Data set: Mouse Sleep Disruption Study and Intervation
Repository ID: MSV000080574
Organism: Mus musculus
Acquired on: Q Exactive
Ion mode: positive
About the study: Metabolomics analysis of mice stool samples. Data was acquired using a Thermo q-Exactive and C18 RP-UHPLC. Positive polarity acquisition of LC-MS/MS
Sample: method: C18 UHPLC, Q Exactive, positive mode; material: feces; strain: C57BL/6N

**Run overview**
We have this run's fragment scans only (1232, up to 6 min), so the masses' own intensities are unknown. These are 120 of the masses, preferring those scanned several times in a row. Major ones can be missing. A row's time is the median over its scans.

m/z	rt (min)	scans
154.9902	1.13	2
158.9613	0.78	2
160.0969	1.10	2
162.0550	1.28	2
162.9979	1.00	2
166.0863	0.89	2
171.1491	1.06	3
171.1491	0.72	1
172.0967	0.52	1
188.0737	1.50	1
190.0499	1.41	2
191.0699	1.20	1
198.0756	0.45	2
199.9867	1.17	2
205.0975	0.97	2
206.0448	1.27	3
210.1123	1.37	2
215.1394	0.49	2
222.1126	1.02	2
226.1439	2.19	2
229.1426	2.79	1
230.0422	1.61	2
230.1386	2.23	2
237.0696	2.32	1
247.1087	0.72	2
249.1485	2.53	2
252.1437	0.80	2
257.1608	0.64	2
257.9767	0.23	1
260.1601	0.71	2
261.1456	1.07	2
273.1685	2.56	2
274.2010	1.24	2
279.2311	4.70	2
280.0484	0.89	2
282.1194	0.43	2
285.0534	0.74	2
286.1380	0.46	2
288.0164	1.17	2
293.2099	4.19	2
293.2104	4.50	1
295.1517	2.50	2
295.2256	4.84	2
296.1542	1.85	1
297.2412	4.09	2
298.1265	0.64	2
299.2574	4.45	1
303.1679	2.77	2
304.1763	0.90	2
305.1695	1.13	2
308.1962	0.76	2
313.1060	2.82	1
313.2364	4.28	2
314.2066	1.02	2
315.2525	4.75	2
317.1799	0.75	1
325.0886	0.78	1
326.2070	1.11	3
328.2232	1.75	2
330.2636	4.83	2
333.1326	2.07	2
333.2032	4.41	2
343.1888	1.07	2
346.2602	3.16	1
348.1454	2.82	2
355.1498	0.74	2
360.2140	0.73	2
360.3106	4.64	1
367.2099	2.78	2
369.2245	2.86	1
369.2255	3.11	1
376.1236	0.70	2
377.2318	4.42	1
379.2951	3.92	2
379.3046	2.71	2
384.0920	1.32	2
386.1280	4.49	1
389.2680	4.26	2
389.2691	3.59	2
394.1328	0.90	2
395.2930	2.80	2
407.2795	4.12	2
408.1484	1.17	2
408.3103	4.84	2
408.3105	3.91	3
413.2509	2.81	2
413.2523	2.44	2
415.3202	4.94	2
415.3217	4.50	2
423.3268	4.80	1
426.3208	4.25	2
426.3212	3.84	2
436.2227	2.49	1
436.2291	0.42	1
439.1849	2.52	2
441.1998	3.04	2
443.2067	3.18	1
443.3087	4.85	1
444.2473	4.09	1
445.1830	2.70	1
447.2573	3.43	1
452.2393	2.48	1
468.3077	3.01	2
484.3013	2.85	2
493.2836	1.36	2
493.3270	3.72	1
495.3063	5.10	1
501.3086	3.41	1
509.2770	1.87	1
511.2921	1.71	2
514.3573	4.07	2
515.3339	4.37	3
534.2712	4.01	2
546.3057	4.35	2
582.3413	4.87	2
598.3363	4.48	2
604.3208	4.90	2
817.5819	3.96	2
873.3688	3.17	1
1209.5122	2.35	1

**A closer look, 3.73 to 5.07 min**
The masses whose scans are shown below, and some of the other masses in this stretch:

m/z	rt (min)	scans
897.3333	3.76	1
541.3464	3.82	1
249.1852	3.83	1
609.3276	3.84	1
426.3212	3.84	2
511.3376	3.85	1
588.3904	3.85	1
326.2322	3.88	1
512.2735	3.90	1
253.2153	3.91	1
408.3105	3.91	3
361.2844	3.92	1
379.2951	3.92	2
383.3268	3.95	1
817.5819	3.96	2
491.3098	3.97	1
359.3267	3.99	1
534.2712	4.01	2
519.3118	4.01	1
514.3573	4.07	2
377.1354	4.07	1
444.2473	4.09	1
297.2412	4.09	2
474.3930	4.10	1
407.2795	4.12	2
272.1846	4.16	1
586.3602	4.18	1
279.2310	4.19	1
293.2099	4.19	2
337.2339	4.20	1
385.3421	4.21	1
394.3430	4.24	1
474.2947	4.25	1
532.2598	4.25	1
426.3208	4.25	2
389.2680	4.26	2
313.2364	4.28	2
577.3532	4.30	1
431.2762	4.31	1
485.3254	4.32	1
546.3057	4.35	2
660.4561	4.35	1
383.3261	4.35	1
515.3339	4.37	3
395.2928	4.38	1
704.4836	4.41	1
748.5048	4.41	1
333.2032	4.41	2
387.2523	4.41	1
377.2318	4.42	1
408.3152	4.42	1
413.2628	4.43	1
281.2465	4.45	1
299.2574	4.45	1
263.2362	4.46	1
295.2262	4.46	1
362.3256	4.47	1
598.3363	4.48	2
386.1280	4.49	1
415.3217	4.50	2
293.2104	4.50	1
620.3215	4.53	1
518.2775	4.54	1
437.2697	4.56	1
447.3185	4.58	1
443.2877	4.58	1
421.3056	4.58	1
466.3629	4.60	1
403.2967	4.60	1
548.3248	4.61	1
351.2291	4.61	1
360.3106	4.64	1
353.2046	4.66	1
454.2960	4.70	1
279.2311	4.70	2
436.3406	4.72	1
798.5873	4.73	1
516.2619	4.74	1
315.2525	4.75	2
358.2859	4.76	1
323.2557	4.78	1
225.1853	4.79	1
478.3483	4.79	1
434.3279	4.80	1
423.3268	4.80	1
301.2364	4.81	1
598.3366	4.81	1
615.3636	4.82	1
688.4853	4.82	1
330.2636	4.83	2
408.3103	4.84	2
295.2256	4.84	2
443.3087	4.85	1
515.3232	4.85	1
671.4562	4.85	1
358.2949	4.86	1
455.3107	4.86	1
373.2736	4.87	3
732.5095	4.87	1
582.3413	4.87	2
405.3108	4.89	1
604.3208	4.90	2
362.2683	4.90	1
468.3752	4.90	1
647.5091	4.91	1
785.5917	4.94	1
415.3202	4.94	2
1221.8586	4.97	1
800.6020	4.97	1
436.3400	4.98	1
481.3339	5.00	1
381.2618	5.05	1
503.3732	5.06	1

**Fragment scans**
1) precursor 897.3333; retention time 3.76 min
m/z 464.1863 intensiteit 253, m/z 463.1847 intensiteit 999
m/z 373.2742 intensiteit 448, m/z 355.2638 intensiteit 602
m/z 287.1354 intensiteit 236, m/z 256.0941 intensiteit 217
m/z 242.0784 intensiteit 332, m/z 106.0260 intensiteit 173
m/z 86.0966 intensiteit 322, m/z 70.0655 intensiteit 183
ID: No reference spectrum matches. No formula scored well. Small ions: 86.0966 C5H12N+, 70.0655 C4H8N+. Commonly read as 86.0966 (leucine or isoleucine immonium), 70.0655 (proline immonium), though other structures fit.

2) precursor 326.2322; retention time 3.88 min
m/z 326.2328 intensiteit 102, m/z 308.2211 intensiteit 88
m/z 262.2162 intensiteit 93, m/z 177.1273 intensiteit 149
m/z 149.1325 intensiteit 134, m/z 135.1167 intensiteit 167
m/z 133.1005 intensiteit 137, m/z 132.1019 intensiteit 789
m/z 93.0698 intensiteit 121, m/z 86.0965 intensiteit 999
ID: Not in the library, but it fragments like JA-L-Ile (CCC=CCC1C(=O)CCC1CC(=O)NC(C(=O)O)C(C)CC) offset by +2.0157 = +H2. That gives C18H31NO4 ([M+H]+). The link is tentative.
Peak formulas, by exact mass:
86.0965 = C5H12N+
93.0698 = C7H9+
132.1019 = C6H14NO2+
133.1005 = C10H13+
135.1167 = C10H15+
149.1325 = C11H17+
177.1273 = C12H17O+
262.2162 = C17H28NO+ (CH2O2 + H2O lost)
308.2211 = C18H30NO3+ (H2O lost)
326.2328 = C18H32NO4+ (precursor)

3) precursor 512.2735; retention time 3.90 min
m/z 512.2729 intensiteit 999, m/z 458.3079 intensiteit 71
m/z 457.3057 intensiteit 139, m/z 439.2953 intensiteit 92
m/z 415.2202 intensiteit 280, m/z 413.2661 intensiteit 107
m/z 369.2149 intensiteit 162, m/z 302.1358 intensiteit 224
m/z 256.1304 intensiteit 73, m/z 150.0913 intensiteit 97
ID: C26H39N3NaO6+; most likely C26H39N3O6 as [M+Na]+. No structure assigned. Confidence 0.90.
Peak formulas, by exact mass:
150.0913 = C9H12NO+
369.2149 = C20H30N2NaO3+
512.2729 = C26H39N3NaO6+ (precursor)

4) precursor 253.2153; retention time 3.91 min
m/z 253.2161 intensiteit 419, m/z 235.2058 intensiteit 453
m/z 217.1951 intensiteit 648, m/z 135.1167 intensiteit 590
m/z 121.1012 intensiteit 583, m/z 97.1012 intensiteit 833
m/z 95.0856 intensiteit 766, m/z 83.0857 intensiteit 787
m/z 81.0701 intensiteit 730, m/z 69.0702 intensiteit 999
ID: The ion is C16H29O2+. Confidence 1.00.
Peak formulas, by exact mass:
69.0702 = C5H9+
81.0701 = C6H9+
83.0857 = C6H11+
95.0856 = C7H11+
97.1012 = C7H13+
121.1012 = C9H13+
135.1167 = C10H15+
217.1951 = C16H25+ (2 H2O lost)
235.2058 = C16H27O+ (H2O lost)
253.2161 = C16H29O2+ (precursor)

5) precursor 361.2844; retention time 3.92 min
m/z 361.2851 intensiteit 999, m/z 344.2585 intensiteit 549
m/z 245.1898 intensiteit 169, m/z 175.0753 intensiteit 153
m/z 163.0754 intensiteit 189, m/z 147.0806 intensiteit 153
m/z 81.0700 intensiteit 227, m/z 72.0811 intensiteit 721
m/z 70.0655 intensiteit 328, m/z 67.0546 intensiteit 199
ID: The ion is C22H37N2O2+. Confidence 0.99.
Peak formulas, by exact mass:
67.0546 = C5H7+
70.0655 = C4H8N+
72.0811 = C4H10N+
81.0700 = C6H9+
147.0806 = C10H11O+
163.0754 = C10H11O2+
175.0753 = C11H11O2+
245.1898 = C17H25O+
344.2585 = C22H34NO2+ (NH3 lost)
361.2851 = C22H37N2O2+ (precursor)

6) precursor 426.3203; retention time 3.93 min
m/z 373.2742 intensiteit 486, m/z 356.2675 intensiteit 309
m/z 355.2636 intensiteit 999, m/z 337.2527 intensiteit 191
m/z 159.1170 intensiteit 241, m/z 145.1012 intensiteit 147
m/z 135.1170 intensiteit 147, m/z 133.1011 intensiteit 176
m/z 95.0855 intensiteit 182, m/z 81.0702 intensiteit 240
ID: cholic acid, CC(CCC(=O)O)C1CCC2C3C(O)CC4CC(O)CCC4(C)C3CC(O)C12C or a close isomer (C24H40O5, [M+NH4]+). Confidence 0.96. Likely class: Steroids and steroid derivatives.
Chance of each structure for C24H40O5 [M+NH4]+:
0.44 cholic acid, CC(CCC(=O)O)C1CCC2C3C(O)CC4CC(O)CCC4(C)C3CC(O)C12C
0.10 Muricholic acid, CC(CCC(=O)O)C1CCC2C3C(O)C(O)C4CC(O)CCC4(C)C3CCC12C
0.07 CC(CCC(=O)O)C1C(O)CC2C3C(O)CC4CCCCC4(C)C3CC(O)C21C
0.05 CC(CCC(=O)O)C1CC(O)C2C3CCC4CC(O)CCC4(C)C3C(O)CC12C
0.04 1,3,12-Trihydroxycholan-24-oic acid, CC(CCC(=O)O)C1CCC2C3CCC4CC(O)CC(O)C4(C)C3CC(O)C12C
0.30 not listed
Peak formulas, by exact mass:
81.0702 = C6H9+
95.0855 = C7H11+
133.1011 = C10H13+
135.1170 = C10H15+
145.1012 = C11H13+
159.1170 = C12H15+
337.2527 = C24H33O+
355.2636 = C24H35O2+
373.2742 = C24H37O3+ (2 H2O + NH3 lost)

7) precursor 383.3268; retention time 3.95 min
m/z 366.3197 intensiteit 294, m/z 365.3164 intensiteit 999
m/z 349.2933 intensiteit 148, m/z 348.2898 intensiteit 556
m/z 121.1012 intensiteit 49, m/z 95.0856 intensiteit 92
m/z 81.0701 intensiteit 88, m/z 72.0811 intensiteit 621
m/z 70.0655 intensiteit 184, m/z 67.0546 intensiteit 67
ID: C22H43N2O3+; most likely C22H42N2O3 as [M+H]+. No structure assigned. Confidence 0.96.
Peak formulas, by exact mass:
67.0546 = C5H7+
70.0655 = C4H8N+
72.0811 = C4H10N+
81.0701 = C6H9+
95.0856 = C7H11+
121.1012 = C9H13+
348.2898 = C22H38NO2+ (H2O + NH3 lost)
365.3164 = C22H41N2O2+ (H2O lost)

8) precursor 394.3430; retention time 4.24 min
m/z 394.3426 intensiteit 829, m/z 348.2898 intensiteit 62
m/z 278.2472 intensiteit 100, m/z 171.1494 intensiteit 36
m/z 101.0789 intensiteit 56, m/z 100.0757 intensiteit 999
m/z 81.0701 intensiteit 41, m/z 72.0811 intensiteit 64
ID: C23H44N3O2+; most likely C23H43N3O2 as [M+H]+. No structure assigned. Confidence 0.95.
Chance of each structure for C23H43N3O2 [M+H]+:
0.15 CCCCCC=CCC=CCCCC(=O)NCCCCNCCCNC(C)=O (in silico)
0.85 not listed
Peak formulas, by exact mass:
72.0811 = C4H10N+
81.0701 = C6H9+
100.0757 = C5H10NO+
278.2472 = C18H32NO+
348.2898 = C22H38NO2+ (CH6N2 lost)
394.3426 = C23H44N3O2+ (precursor)

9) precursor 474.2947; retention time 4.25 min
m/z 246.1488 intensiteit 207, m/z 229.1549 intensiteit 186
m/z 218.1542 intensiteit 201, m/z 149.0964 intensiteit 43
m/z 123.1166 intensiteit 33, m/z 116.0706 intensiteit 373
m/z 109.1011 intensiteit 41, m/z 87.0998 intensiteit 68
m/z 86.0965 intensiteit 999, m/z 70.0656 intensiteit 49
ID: The ion is C26H40N3O5+. Confidence 0.95.
Peak formulas, by exact mass:
70.0656 = C4H8N+
86.0965 = C5H12N+
109.1011 = C8H13+
116.0706 = C5H10NO2+
149.0964 = C10H13O+
218.1542 = C14H20NO+
229.1549 = C11H21N2O3+
246.1488 = C15H20NO2+

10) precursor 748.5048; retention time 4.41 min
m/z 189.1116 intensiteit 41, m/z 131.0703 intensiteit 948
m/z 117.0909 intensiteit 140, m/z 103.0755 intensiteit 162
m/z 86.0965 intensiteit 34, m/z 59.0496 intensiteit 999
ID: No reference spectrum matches. No formula scored well. Small ions: 103.0755 C5H11O2+, 59.0496 C3H7O+.

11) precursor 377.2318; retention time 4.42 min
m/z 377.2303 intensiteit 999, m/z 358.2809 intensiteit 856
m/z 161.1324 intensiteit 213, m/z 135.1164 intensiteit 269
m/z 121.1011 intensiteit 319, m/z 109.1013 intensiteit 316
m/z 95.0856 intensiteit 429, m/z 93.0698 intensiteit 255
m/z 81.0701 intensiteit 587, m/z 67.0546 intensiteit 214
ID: Best ion formula, uncertain: C20H34NaO5+. This ion alone may not settle the call. Confidence 0.63.
Peak formulas, by exact mass:
67.0546 = C5H7+
81.0701 = C6H9+
93.0698 = C7H9+
95.0856 = C7H11+
109.1013 = C8H13+
121.1011 = C9H13+
135.1164 = C10H15+
161.1324 = C12H17+
377.2303 = C20H34NaO5+ (precursor)

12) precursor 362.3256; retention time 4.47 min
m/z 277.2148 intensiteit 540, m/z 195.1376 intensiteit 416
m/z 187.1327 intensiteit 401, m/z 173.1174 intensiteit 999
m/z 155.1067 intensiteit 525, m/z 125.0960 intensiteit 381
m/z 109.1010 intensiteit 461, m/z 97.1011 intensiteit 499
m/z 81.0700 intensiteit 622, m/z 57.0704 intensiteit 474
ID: C20H44NO4+; most likely C20H40O4 as [M+NH4]+. No structure assigned. This scan alone may not settle the call. Confidence 0.80.
Peak formulas, by exact mass:
57.0704 = C4H9+
81.0700 = C6H9+
97.1011 = C7H13+
109.1010 = C8H13+
125.0960 = C8H13O+
155.1067 = C9H15O2+
173.1174 = C9H17O3+
187.1327 = C10H19O3+
195.1376 = C12H19O2+

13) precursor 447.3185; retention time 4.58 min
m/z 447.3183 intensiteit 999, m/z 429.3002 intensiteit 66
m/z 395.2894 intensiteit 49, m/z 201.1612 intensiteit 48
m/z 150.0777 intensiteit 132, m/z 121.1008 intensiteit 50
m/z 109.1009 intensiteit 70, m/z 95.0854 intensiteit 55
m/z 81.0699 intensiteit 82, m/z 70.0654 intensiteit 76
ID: Best ion formula, uncertain: C24H44N2NaO4+. This ion alone may not settle the call. Confidence 0.61.
Peak formulas, by exact mass:
70.0654 = C4H8N+
81.0699 = C6H9+
95.0854 = C7H11+
109.1009 = C8H13+
121.1008 = C9H13+
447.3183 = C24H44N2NaO4+ (precursor)

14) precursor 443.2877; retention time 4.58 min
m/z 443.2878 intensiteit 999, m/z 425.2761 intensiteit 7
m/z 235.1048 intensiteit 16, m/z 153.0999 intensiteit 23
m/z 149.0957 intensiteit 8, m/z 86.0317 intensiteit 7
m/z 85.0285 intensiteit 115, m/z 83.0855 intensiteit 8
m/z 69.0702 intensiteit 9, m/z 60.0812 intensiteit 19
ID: C24H40N2NaO4+; most likely C24H40N2O4 as [M+Na]+. No structure assigned. This ion alone may not settle the call. Confidence 0.77.
Peak formulas, by exact mass:
60.0812 = C3H10N+
69.0702 = C5H9+
83.0855 = C6H11+
85.0285 = C4H5O2+
149.0957 = C10H13O+
153.0999 = C6H14N2NaO+
235.1048 = C10H16N2NaO3+
425.2761 = C24H38N2NaO3+ (H2O lost)
443.2878 = C24H40N2NaO4+ (precursor)

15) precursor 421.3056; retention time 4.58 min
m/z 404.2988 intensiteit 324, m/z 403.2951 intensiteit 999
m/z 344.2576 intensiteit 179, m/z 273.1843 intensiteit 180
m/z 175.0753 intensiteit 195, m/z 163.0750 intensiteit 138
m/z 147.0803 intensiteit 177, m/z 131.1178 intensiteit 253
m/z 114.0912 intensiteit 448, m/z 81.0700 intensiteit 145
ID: Appears at about the same time as scan 14, and together they fit one molecule, C24H40N2O4, as [M+Na]+ there and [M+H]+ here. So this ion is probably C24H41N2O4+.
Peak formulas, by exact mass:
81.0700 = C6H9+
114.0912 = C6H12NO+
131.1178 = C6H15N2O+
147.0803 = C10H11O+
163.0750 = C10H11O2+
175.0753 = C11H11O2+
273.1843 = C18H25O2+
344.2576 = C22H34NO2+ (C2H7NO2 lost)
403.2951 = C24H39N2O3+ (H2O lost)

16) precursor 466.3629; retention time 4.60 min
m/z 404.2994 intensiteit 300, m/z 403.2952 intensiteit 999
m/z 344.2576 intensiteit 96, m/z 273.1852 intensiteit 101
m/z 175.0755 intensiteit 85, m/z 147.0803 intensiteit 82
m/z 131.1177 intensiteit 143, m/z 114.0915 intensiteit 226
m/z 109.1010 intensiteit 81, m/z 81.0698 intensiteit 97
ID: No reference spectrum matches. No formula scored well. Small ions: 114.0915 C6H12NO+, 109.1010 C8H13+, 81.0698 C6H9+.

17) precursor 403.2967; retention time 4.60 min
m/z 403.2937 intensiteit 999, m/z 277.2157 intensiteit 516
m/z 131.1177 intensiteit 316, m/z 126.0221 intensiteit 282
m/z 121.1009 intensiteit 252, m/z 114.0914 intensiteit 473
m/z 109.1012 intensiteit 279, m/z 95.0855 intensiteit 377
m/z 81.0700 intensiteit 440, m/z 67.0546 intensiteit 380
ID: Best ion formula, uncertain: C24H39N2O3+. This ion alone may not settle the call. Confidence 0.66.
Peak formulas, by exact mass:
67.0546 = C5H7+
81.0700 = C6H9+
95.0855 = C7H11+
109.1012 = C8H13+
114.0914 = C6H12NO+
121.1009 = C9H13+
131.1177 = C6H15N2O+
277.2157 = C18H29O2+
403.2937 = C24H39N2O3+ (precursor)

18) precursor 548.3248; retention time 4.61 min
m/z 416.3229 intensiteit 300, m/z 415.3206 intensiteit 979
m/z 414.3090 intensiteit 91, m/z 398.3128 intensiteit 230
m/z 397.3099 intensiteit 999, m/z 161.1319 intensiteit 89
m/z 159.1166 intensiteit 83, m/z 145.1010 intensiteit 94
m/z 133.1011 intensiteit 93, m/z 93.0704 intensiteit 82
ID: C27H50NO8S+; most likely C27H46O8S as [M+NH4]+. No structure assigned.

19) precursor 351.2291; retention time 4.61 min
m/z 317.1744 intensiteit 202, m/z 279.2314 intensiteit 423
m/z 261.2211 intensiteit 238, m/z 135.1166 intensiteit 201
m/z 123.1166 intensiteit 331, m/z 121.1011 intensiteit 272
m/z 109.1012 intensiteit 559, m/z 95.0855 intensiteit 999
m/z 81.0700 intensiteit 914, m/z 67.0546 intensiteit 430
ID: Best ion formula, uncertain: C24H31O2+. Possibly formed in the source. Confidence 0.75.
Peak formulas, by exact mass:
67.0546 = C5H7+
81.0700 = C6H9+
95.0855 = C7H11+
109.1012 = C8H13+
121.1011 = C9H13+
123.1166 = C9H15+
135.1166 = C10H15+

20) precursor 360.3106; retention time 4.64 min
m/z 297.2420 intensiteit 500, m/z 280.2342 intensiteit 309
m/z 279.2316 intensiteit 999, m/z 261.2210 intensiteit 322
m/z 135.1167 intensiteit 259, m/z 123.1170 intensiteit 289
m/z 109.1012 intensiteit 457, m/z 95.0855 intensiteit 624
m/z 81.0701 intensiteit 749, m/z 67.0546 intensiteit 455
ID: C20H42NO4+; most likely C20H38O4 as [M+NH4]+. No structure assigned. Confidence 0.87.
Peak formulas, by exact mass:
67.0546 = C5H7+
81.0701 = C6H9+
95.0855 = C7H11+
109.1012 = C8H13+
123.1170 = C9H15+
135.1167 = C10H15+
261.2210 = C18H29O+
279.2316 = C18H31O2+
297.2420 = C18H33O3+

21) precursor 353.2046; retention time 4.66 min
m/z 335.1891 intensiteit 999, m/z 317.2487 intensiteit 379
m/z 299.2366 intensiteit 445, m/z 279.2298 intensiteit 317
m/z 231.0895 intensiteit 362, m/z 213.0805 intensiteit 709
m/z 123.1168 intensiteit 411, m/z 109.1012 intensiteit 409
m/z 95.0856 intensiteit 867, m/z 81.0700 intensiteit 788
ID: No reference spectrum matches. No formula scored well. Small ions: 123.1168 C9H15+, 109.1012 C8H13+, 95.0856 C7H11+, 81.0700 C6H9+.

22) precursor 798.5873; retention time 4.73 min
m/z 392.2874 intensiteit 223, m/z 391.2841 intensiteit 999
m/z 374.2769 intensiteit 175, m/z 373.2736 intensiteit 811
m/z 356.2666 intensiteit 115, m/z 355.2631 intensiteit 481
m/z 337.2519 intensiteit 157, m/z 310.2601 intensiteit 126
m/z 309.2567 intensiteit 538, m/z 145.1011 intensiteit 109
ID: Likely 12-Ketolithocholic acid, CC(CCC(=O)O)C1CCC2C3CCC4CC(O)CCC4(C)C3CC(=O)C12C or a close isomer (C24H38O4, [2M+NH4]+). This ion alone may not settle the call. Confidence 0.78.
Peak formulas, by exact mass:
145.1011 = C11H13+
309.2567 = C23H33+
337.2519 = C24H33O+
355.2631 = C24H35O2+
373.2736 = C24H37O3+
391.2841 = C24H39O4+

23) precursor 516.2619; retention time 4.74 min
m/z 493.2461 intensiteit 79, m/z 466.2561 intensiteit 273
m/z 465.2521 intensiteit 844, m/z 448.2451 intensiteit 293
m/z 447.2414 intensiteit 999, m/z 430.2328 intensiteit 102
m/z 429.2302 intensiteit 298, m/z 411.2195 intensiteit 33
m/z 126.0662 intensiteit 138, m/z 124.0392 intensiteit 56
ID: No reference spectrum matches. Candidate ion formulas, none certain: C25H42NO8S+, score 0.42.

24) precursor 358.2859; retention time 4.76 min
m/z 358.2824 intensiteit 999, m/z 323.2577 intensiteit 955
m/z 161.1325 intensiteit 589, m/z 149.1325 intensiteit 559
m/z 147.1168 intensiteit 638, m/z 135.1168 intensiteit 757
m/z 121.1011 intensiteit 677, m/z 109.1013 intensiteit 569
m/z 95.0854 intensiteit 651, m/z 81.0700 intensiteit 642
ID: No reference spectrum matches. No formula scored well. Small ions: 161.1325 C12H17+, 149.1325 C11H17+, 147.1168 C11H15+, 135.1168 C10H15+, 121.1011 C9H13+, 109.1013 C8H13+, 95.0854 C7H11+, 81.0700 C6H9+.

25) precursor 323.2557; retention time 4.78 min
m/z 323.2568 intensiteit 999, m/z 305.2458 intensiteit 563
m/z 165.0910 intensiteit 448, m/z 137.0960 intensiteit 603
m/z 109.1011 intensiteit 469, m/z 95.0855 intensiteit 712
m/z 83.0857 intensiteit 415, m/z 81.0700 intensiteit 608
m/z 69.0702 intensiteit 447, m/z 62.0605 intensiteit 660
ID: The ion is C20H35O3+. Confidence 1.00.
Peak formulas, by exact mass:
69.0702 = C5H9+
81.0700 = C6H9+
83.0857 = C6H11+
95.0855 = C7H11+
109.1011 = C8H13+
137.0960 = C9H13O+
165.0910 = C10H13O2+
305.2458 = C20H33O2+ (H2O lost)
323.2568 = C20H35O3+ (precursor)

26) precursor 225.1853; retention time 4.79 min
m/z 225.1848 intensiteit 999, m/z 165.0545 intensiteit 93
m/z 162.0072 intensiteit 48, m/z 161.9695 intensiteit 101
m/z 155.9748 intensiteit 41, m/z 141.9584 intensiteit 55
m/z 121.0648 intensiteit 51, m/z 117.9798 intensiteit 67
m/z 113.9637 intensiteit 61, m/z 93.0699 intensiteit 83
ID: C14H25O2+; most likely C14H24O2 as [M+H]+. No structure assigned.

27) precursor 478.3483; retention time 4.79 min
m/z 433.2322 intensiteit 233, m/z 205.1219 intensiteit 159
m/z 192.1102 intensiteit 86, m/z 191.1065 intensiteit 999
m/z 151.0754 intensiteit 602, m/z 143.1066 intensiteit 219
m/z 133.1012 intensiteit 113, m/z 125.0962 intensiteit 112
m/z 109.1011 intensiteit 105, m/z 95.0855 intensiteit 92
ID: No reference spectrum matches. No formula scored well. Small ions: 133.1012 C10H13+, 125.0962 C8H13O+, 109.1011 C8H13+, 95.0855 C7H11+.

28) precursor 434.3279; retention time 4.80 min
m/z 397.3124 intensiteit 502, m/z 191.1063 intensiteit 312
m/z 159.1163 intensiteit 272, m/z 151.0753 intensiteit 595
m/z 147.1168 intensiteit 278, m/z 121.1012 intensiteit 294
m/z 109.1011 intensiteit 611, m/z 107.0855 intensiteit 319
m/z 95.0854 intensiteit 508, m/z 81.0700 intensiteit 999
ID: The ion is C26H44NO4+. Confidence 1.00.
Peak formulas, by exact mass:
81.0700 = C6H9+
95.0854 = C7H11+
107.0855 = C8H11+
109.1011 = C8H13+
121.1012 = C9H13+
147.1168 = C11H15+
151.0753 = C9H11O2+
159.1163 = C12H15+
191.1063 = C12H15O2+

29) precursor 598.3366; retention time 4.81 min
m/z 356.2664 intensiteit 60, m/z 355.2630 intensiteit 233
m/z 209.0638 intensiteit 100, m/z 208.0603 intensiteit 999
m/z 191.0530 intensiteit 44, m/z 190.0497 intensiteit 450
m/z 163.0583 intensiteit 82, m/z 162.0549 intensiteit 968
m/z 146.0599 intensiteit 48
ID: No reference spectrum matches. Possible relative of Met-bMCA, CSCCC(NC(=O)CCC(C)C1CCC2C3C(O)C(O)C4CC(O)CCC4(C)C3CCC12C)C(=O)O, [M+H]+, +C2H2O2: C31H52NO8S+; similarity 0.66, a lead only. No formula scored well.

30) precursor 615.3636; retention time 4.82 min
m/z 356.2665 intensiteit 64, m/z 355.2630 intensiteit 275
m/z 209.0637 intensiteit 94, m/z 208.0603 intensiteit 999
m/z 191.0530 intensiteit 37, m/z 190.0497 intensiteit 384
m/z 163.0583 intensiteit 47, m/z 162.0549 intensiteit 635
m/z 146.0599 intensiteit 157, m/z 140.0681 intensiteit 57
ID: Best ion formula, uncertain: C34H51N2O8+. Confidence 0.65. Likely class: Steroids and steroid derivatives.
Peak formulas, by exact mass:
146.0599 = C9H8NO+
162.0549 = C9H8NO2+
190.0497 = C10H8NO3+
208.0603 = C10H10NO4+
355.2630 = C24H35O2+

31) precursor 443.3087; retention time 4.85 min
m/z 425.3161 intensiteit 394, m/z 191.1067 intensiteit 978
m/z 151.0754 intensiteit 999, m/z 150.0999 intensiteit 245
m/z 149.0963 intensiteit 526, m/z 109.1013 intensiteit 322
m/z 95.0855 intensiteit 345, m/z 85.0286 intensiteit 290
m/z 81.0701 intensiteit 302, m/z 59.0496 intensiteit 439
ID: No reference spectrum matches. No formula scored well. Small ions: 149.0963 C10H13O+, 109.1013 C8H13+, 95.0855 C7H11+, 85.0286 C4H5O2+, 81.0701 C6H9+, 59.0496 C3H7O+.

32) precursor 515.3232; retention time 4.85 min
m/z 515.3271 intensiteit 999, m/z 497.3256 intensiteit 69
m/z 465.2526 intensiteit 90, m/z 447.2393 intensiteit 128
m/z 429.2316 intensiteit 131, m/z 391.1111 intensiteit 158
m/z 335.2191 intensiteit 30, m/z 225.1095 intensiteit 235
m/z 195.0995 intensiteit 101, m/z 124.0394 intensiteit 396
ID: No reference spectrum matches. No formula scored well. Small ions: 124.0394 C6H6NO2+.

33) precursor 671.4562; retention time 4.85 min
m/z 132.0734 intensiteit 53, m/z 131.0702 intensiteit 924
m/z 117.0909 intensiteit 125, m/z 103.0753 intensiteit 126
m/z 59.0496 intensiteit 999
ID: The ion is C33H67O13+. This ion alone may not settle the call. Confidence 0.94.
Peak formulas, by exact mass:
59.0496 = C3H7O+
103.0753 = C5H11O2+
117.0909 = C6H13O2+
131.0702 = C6H11O3+

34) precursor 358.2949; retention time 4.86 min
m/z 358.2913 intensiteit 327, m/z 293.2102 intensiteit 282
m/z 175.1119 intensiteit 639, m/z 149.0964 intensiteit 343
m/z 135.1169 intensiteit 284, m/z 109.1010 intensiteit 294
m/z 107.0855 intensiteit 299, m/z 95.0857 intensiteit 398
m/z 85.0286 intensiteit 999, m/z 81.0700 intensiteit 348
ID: Best ion formula, uncertain: C20H40NO4+. This scan alone may not settle the call. Confidence 0.74.
Peak formulas, by exact mass:
81.0700 = C6H9+
85.0286 = C4H5O2+
95.0857 = C7H11+
107.0855 = C8H11+
109.1010 = C8H13+
135.1169 = C10H15+
149.0964 = C10H13O+
175.1119 = C12H15O+
358.2913 = C20H40NO4+ (precursor)

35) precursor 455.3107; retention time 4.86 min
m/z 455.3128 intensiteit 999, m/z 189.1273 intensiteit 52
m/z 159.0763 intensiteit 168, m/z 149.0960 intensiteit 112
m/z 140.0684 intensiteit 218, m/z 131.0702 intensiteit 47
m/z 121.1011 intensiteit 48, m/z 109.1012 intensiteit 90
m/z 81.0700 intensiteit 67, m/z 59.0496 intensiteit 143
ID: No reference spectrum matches. No formula scored well. Small ions: 159.0763 C6H11N2O3+, 121.1011 C9H13+, 109.1012 C8H13+, 81.0700 C6H9+, 59.0496 C3H7O+.

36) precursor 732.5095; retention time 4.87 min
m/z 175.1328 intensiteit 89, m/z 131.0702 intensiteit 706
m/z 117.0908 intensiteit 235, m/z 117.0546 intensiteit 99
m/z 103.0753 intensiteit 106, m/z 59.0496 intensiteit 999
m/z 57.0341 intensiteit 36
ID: Best ion formula, uncertain: C35H74NO14+. Confidence 0.57.
Chance of each structure for C35H70O14 [M+NH4]+:
0.10 CC(O)COC(C)COC(C)COC(C)COC(C)COC(C)COC(C)COC(C)COC(C)COC(C)COC(C)COCC(=O)O (in silico)
0.90 not listed
Peak formulas, by exact mass:
59.0496 = C3H7O+
103.0753 = C5H11O2+
117.0546 = C5H9O3+
117.0908 = C6H13O2+
131.0702 = C6H11O3+
175.1328 = C9H19O3+

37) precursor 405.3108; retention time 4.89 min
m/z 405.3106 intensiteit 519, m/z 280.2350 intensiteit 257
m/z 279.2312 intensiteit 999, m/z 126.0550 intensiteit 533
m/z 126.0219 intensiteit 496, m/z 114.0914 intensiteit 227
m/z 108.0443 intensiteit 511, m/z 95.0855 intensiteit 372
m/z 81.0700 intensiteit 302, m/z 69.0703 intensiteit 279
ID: Best ion formula, uncertain: C22H46O4P+. Possibly formed in the source.

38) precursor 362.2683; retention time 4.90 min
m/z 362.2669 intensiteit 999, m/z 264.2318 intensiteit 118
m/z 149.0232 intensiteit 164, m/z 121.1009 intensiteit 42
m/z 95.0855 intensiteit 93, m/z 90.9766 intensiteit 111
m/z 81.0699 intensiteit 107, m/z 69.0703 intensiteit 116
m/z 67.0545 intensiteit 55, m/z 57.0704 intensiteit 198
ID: Best ion formula, uncertain: C20H37NNaO3+. Confidence 0.74.
Peak formulas, by exact mass:
57.0704 = C4H9+
67.0545 = C5H7+
69.0703 = C5H9+
81.0699 = C6H9+
95.0855 = C7H11+
121.1009 = C9H13+
264.2318 = C17H30NO+ (C3H7NaO2 lost)
362.2669 = C20H37NNaO3+ (precursor)

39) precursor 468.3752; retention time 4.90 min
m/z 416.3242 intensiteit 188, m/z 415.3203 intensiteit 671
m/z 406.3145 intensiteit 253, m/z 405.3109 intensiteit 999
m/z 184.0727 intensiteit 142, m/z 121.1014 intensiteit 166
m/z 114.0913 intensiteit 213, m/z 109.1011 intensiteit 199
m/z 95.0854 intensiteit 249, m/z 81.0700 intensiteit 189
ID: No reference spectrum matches. No formula scored well. Small ions: 121.1014 C9H13+, 109.1011 C8H13+, 95.0854 C7H11+, 81.0700 C6H9+.

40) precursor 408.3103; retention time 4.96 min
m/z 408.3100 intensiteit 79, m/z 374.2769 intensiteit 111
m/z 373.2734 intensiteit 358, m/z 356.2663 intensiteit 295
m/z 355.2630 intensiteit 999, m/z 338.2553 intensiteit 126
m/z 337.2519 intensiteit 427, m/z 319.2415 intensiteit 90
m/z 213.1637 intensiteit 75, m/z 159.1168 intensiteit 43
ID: The ion is C24H42NO4+. Confidence 1.00.
Peak formulas, by exact mass:
159.1168 = C12H15+
213.1637 = C16H21+
319.2415 = C24H31+
337.2519 = C24H33O+
355.2630 = C24H35O2+ (2 H2O + NH3 lost)
373.2734 = C24H37O3+ (H2O + NH3 lost)
408.3100 = C24H42NO4+ (precursor)

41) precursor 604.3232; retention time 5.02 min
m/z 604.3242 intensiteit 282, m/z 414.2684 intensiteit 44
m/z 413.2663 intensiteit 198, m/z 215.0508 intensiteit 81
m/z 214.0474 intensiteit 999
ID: Best ion formula, uncertain: C34H47NNaO7+. Confidence 0.64.
Chance of each structure for C34H47NO7 [M+Na]+:
0.23 CC(CCC(=O)O)C1CCC2C3C(O)CC4CC(OC(=O)CC5C(=O)Nc6ccccc65)CCC4(C)C3CC(O)C12C (in silico)
0.77 not listed
Peak formulas, by exact mass:
214.0474 = C10H9NNaO3+
604.3242 = C34H47NNaO7+ (precursor)

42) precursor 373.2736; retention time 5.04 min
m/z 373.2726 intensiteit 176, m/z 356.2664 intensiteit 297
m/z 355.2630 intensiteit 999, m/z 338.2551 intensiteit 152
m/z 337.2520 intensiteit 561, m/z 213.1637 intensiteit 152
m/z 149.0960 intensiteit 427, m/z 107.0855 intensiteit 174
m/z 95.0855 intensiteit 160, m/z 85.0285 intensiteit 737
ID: The ion is C24H37O3+. Confidence 0.99.
Peak formulas, by exact mass:
85.0285 = C4H5O2+
95.0855 = C7H11+
107.0855 = C8H11+
149.0960 = C10H13O+
213.1637 = C16H21+
337.2520 = C24H33O+ (2 H2O lost)
355.2630 = C24H35O2+ (H2O lost)
373.2726 = C24H37O3+ (precursor)

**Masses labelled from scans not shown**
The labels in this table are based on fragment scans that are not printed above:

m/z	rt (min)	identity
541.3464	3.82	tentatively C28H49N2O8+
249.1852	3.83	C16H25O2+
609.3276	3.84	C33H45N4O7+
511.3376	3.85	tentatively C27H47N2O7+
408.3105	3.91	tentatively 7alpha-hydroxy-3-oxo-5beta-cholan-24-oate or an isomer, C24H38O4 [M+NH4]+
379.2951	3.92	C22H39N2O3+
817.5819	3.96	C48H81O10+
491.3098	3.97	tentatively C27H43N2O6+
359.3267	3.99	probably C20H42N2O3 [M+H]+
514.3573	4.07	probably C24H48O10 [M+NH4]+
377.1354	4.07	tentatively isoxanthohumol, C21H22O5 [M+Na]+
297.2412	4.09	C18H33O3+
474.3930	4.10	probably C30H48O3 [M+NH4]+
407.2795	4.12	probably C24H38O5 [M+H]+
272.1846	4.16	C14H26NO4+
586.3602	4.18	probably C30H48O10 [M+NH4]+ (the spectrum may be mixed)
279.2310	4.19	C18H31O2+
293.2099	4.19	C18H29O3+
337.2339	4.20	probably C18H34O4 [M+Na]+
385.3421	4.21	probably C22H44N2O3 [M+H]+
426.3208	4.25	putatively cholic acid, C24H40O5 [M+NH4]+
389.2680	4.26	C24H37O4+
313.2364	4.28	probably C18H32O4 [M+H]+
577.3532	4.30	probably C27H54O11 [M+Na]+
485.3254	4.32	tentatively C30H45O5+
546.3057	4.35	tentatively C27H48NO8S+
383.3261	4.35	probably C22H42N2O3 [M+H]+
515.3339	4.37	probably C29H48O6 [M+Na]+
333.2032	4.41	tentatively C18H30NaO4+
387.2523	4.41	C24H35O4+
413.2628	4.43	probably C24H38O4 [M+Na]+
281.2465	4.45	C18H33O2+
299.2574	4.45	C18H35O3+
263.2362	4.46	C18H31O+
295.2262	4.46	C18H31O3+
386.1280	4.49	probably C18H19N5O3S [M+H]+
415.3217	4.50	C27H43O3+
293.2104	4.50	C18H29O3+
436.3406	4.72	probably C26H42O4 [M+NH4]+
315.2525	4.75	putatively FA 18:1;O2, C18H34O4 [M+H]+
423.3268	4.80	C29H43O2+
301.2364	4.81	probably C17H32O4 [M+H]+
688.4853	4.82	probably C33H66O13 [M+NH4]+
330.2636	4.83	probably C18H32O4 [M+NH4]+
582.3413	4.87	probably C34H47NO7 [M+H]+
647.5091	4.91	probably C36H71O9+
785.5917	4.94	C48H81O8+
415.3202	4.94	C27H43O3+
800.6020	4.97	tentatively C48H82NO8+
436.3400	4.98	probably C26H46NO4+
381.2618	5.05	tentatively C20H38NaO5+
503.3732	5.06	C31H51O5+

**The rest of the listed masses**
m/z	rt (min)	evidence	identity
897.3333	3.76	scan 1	unknown
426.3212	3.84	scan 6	cholic acid or an isomer, C24H40O5 [M+NH4]+
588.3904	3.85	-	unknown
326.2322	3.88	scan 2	probably C18H31NO4 [M+H]+
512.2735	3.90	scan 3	probably C26H39N3O6 [M+Na]+
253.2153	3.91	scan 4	C16H29O2+
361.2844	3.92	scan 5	C22H37N2O2+
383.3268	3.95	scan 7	probably C22H42N2O3 [M+H]+
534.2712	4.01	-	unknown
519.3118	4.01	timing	probably [M+Na]+ of the molecule that gives 514.3573 (C24H48O10)
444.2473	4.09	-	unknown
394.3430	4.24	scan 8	probably C23H43N3O2 [M+H]+
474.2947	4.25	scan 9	C26H40N3O5+
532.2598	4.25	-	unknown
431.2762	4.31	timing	probably [M+Na]+ of the molecule that gives 426.3208 (putatively cholic acid)
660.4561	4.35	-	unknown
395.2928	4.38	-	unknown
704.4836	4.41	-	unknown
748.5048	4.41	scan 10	unknown
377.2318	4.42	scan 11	tentatively C20H34NaO5+
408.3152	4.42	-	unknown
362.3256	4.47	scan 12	probably C20H40O4 [M+NH4]+
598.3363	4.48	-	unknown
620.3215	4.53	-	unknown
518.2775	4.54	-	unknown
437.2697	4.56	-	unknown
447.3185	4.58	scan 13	tentatively C24H44N2NaO4+
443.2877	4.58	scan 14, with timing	probably [M+Na]+ of the molecule that gives 421.3056 (C24H40N2O4)
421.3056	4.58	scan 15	probably C24H40N2O4 [M+H]+
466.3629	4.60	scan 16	unknown
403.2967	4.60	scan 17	tentatively C24H39N2O3+
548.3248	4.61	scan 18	probably C27H46O8S [M+NH4]+
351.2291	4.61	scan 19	tentatively C24H31O2+
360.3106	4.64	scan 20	probably C20H38O4 [M+NH4]+
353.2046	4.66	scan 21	unknown
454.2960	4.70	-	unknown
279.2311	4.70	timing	probably [M+H-2H2O]+ of the molecule that gives 315.2525 (putatively FA 18:1;O2)
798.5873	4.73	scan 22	likely 12-Ketolithocholic acid or an isomer, C24H38O4 [2M+NH4]+
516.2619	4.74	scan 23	unknown
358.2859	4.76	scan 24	unknown
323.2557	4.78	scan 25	C20H35O3+
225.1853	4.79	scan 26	probably C14H24O2 [M+H]+
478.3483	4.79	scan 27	unknown
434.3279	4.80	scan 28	C26H44NO4+
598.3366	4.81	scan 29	unknown
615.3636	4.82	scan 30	tentatively C34H51N2O8+
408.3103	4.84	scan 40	C24H42NO4+
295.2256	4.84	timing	probably [M+H-H2O]+ of the molecule that gives 330.2636 (C18H32O4)
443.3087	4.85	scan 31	unknown
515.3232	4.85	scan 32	unknown
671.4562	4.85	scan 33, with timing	probably [M+H]+ of the molecule that gives 688.4853 (C33H66O13)
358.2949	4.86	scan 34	tentatively C20H40NO4+
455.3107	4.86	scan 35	unknown
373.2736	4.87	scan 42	C24H37O3+
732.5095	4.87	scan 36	tentatively C35H74NO14+
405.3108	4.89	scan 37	tentatively C22H46O4P+
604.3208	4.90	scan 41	tentatively C34H47NNaO7+
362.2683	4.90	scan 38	tentatively C20H37NNaO3+
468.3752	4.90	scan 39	unknown
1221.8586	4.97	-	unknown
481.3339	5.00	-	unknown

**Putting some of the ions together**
- At 4.07 min, 2 masses probably come from one molecule, C24H48O10: 514.3573 [M+NH4]+ and 519.3118 [M+Na]+.
- At 4.25 min, 2 masses probably come from one molecule, putatively cholic acid (C24H40O5): 426.3208 [M+NH4]+ and 431.2762 [M+Na]+.
- At 4.58 min, 2 masses probably come from one molecule, C24H40N2O4: 421.3056 [M+H]+ and 443.2877 [M+Na]+.
- At 4.75 min, 2 masses probably come from one molecule, putatively FA 18:1;O2 (C18H34O4): 315.2525 [M+H]+ and 279.2311 [M+H-2H2O]+.
- At 4.82 min, 2 masses probably come from one molecule, C33H66O13: 688.4853 [M+NH4]+ and 671.4562 [M+H]+.
- At 4.83 min, 2 masses probably come from one molecule, C18H32O4: 330.2636 [M+NH4]+ and 295.2256 [M+H-H2O]+.